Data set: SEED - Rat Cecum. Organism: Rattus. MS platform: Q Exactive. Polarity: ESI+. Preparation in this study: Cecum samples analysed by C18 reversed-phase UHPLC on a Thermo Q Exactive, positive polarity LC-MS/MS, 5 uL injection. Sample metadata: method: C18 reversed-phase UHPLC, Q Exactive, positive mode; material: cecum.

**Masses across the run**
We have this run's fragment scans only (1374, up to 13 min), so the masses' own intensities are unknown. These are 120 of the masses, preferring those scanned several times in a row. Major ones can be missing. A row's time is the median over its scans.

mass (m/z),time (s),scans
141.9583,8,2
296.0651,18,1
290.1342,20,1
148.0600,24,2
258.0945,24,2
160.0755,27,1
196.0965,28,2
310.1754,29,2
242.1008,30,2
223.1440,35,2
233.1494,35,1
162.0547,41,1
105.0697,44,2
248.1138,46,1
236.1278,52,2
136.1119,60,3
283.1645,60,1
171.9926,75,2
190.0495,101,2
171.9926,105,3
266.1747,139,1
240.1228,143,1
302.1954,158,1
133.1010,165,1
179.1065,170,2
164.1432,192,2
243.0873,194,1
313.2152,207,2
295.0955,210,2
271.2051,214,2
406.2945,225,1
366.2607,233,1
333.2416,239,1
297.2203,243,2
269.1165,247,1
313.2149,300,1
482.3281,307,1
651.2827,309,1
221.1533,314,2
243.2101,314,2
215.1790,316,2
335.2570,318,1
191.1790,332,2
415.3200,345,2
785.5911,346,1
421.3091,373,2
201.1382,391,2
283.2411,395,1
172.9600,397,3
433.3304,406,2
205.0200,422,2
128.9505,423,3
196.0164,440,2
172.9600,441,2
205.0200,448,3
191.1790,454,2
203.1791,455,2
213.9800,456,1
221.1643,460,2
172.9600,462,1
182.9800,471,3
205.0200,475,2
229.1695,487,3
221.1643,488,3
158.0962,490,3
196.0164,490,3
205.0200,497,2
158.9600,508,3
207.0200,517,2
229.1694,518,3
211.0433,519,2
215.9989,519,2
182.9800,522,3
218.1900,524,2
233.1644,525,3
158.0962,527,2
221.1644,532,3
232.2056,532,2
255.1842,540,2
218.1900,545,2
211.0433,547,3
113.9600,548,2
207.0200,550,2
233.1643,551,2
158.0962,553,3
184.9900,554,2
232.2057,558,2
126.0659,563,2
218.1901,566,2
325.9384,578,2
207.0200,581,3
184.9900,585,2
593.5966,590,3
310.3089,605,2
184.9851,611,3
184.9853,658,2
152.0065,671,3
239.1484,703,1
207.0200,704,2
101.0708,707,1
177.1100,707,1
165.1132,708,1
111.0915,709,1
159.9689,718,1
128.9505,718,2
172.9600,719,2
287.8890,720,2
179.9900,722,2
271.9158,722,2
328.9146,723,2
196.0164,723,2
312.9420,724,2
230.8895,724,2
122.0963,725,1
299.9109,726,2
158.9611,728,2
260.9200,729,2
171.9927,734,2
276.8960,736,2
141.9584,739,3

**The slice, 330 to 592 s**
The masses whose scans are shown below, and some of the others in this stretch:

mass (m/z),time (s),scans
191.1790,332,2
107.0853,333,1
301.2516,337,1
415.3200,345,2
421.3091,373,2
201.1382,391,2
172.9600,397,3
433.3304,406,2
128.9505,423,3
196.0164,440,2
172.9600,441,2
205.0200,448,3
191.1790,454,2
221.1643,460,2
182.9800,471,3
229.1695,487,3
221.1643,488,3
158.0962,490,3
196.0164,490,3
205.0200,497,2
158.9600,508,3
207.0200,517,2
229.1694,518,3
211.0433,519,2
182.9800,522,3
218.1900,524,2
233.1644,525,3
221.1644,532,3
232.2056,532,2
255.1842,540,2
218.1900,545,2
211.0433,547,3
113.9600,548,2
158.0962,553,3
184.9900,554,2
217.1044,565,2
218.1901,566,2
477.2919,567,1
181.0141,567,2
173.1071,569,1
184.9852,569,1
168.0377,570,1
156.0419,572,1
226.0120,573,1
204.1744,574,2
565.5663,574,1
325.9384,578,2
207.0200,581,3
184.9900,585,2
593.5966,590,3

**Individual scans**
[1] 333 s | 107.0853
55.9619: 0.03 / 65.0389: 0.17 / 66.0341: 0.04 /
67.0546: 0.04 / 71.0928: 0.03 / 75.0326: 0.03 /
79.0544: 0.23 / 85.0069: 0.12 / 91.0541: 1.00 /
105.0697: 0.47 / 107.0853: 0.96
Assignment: The ion is C8H11+.
Peak assignments:
- m/z 107.0853 C8H11+ precursor
- m/z 91.0541 C7H7+
- m/z 79.0544 C6H7+
- m/z 67.0546 C5H7+
- m/z 65.0389 C5H5+

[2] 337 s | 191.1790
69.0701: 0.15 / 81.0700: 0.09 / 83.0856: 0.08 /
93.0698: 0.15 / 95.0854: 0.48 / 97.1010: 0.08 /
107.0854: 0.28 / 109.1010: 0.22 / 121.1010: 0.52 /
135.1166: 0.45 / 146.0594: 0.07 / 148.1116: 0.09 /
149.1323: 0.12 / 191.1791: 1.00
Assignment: The ion is C14H23+.
Peak assignments:
- m/z 191.1791 C14H23+ precursor
- m/z 149.1323 C11H17+
- m/z 135.1166 C10H15+
- m/z 121.1010 C9H13+
- m/z 109.1010 C8H13+
- m/z 107.0854 C8H11+
- m/z 97.1010 C7H13+
- m/z 95.0854 C7H11+
- m/z 93.0698 C7H9+
- m/z 83.0856 C6H11+
- m/z 81.0700 C6H9+
- m/z 69.0701 C5H9+

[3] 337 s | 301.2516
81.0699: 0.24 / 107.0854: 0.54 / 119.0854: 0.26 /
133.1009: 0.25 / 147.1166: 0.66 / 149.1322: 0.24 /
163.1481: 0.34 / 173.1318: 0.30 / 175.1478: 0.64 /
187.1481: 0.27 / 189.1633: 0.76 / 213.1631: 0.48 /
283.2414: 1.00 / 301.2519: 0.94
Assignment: The ion is C21H33O+.
Possible structures for C21H32O [M+H]+ (probability):
- Allylestrenol, C=CCC1(O)CCC2C3CCC4=CCCCC4C3CCC21C: 23%
- C=C=C1CCC2C3CCC4CC(O)CCC4(C)C3CCC12C: 17%
- CC1=CC2=CCC3C(CCC4(C)C3CCC4(C)O)C2(C)CC1: 6%
- C=CC1CCC2C3CC=C4CCC(O)CC4(C)C3CCC12C: 4%
- CC=C1CCC2C3CCC4CCCCC4(C)C3C(=O)CC12C (in silico): 3%
- not listed: 47%
Peak assignments:
- m/z 301.2519 C21H33O+ precursor
- m/z 283.2414 C21H31+
- m/z 213.1631 C16H21+
- m/z 189.1633 C14H21+
- m/z 187.1481 C14H19+
- m/z 175.1478 C13H19+
- m/z 173.1318 C13H17+
- m/z 163.1481 C12H19+
- m/z 149.1322 C11H17+
- m/z 147.1166 C11H15+
- m/z 133.1009 C10H13+
- m/z 119.0854 C9H11+
- m/z 107.0854 C8H11+
- m/z 81.0699 C6H9+

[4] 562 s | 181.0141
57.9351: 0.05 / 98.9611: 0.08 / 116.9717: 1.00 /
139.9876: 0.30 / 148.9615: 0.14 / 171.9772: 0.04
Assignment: Reads as inorganic or metal-containing ion.

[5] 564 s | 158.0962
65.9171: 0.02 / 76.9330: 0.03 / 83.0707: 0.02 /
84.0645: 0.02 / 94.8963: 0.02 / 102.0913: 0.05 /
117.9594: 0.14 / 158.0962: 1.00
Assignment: Reads as inorganic or metal-containing ion. This scan alone may not settle the call.

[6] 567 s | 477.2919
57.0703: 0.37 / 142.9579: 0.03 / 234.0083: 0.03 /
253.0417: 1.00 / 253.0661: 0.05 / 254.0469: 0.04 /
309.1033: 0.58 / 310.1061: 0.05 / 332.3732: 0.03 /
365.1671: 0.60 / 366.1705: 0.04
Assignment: Best ion formula, uncertain: C28H43FO3P+.
Possible structures for C28H42FO3P [M+H]+ (probability):
- CC(C)(C)c1ccc(OP(=O)(F)Oc2ccc(C(C)(C)C)cc2C(C)(C)C)c(C(C)(C)C)c1: 49%
- not listed: 51%
Peak assignments:
- m/z 365.1671 C20H27FO3P+
- m/z 57.0703 C4H9+

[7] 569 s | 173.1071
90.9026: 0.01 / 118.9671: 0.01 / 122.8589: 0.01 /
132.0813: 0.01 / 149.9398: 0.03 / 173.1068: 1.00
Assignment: The ion is C11H13N2+. This scan alone may not settle the call.

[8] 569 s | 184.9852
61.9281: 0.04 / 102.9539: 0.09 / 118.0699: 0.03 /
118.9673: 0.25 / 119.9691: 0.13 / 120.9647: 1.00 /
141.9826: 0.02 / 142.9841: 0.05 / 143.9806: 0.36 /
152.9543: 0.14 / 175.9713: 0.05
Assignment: Reads as inorganic or metal-containing ion.

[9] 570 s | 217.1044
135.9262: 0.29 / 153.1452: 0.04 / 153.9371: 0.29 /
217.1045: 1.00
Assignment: Reads as inorganic or metal-containing ion. This scan alone may not settle the call.

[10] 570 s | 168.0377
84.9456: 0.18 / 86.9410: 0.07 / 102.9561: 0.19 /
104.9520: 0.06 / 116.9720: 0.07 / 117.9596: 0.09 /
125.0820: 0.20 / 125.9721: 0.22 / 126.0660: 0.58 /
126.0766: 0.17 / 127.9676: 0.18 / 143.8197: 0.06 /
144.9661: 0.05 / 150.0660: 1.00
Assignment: Reads as inorganic or metal-containing ion. This scan alone may not settle the call.

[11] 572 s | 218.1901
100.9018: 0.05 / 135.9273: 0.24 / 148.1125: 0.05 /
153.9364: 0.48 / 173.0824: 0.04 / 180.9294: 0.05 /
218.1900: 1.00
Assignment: Best ion formula, uncertain: C15H24N+. This scan alone may not settle the call.

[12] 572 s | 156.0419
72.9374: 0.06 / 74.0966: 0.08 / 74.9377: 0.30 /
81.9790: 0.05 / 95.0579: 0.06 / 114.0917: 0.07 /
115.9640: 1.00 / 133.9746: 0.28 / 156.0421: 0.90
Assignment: Reads as inorganic or metal-containing ion.

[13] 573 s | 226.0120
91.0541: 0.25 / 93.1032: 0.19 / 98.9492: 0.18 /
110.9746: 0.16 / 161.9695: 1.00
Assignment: Reads as inorganic or metal-containing ion.

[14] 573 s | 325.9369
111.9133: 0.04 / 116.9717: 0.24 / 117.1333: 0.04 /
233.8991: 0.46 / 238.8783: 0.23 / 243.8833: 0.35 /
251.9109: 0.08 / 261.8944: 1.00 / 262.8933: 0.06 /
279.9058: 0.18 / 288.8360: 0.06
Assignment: Reads as inorganic or metal-containing ion.

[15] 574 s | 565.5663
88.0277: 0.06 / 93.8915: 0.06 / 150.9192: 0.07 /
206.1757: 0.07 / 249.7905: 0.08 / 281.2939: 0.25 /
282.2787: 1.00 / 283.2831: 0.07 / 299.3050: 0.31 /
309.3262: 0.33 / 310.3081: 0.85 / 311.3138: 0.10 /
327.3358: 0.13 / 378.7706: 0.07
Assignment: Best ion formula, uncertain: C36H73N2O2+. The call may need more than this one scan.
Possible structures for C36H72N2O2 [M+H]+ (probability):
- N-[2-(hexadecanoylamino)ethyl]octadecanamide, CCCCCCCCCCCCCCCCCC(=O)NCCNC(=O)CCCCCCCCCCCCCCC: 11%
- CCCCCCCCCCCCCCCC(=O)NCCN(CC)C(=O)CCCCCCCCCCCCCCC (in silico): 5%
- not listed: 84%
Peak assignments:
- m/z 327.3358 C20H43N2O+
- m/z 309.3262 C20H41N2+
- m/z 299.3050 C18H39N2O+
- m/z 282.2787 C18H36NO+
- m/z 281.2939 C18H37N2+

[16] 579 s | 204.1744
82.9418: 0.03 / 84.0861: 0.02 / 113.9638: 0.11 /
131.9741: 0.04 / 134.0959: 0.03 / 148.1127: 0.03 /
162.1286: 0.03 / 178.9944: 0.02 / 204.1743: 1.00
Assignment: Best ion formula, uncertain: C14H22N+. This scan alone may not settle the call.

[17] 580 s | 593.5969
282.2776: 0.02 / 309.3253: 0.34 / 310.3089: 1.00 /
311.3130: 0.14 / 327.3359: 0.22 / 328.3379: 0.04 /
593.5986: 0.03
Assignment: [M+H]+ of C38H76N2O2; probably CCCCCCCCCCCCCCCCCC(=O)NCCNC(=O)CCCCCCCCCCCCCCCCC or a near isomer. Class: Fatty Acyls.
Peak assignments:
- m/z 593.5986 C38H77N2O2+ precursor
- m/z 327.3359 C20H43N2O+
- m/z 310.3089 C20H40NO+
- m/z 309.3253 C20H41N2+

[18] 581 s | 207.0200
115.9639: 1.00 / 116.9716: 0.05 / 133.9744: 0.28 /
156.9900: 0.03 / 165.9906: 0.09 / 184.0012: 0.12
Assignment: Reads as inorganic or metal-containing ion. This scan alone may not settle the call.

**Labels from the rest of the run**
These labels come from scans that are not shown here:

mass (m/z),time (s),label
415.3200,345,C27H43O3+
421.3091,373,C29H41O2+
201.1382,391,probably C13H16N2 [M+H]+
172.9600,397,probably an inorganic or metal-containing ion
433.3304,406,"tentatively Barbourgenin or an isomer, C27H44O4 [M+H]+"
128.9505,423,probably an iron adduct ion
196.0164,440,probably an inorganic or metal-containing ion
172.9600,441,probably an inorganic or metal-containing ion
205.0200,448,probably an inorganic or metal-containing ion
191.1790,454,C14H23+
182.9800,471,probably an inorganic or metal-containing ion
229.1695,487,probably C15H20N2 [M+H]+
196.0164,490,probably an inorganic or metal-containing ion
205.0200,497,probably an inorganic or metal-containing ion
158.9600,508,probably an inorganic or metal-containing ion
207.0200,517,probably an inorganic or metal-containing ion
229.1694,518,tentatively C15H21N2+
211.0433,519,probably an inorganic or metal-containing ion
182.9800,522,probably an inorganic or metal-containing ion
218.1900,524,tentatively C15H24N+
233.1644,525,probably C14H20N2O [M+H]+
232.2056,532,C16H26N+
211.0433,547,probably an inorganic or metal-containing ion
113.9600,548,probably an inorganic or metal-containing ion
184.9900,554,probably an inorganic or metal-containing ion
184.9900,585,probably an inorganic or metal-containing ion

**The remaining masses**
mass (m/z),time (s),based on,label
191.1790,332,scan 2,C14H23+
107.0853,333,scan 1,C8H11+
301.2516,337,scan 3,C21H33O+
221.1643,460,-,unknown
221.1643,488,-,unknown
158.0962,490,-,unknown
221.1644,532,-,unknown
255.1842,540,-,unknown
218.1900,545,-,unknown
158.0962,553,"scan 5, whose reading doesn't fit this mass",unknown
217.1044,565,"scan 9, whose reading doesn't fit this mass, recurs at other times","unknown (perhaps background, or a peak's tail)"
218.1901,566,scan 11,tentatively C15H24N+
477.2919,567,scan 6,tentatively C28H43FO3P+
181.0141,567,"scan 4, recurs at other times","probably an inorganic or metal-containing ion (perhaps background, or a peak's tail)"
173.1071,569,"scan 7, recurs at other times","probably C11H13N2+ (perhaps background, or a peak's tail)"
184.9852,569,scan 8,probably an inorganic or metal-containing ion
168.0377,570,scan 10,probably an inorganic or metal-containing ion
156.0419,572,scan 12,probably an inorganic or metal-containing ion
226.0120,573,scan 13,probably an inorganic or metal-containing ion
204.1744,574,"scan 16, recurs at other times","tentatively C14H22N+ (perhaps background, or a peak's tail)"
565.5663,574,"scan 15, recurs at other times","tentatively C36H73N2O2+ (perhaps background, or a peak's tail)"
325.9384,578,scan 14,probably an inorganic or metal-containing ion
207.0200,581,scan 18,probably an inorganic or metal-containing ion
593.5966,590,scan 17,"likely CCCCCCCCCCCCCCCCCC(=O)NCCNC(=O)CCCCCCCCCCCCCCCCC or an isomer, C38H76N2O2 [M+H]+, usually a lab contaminant"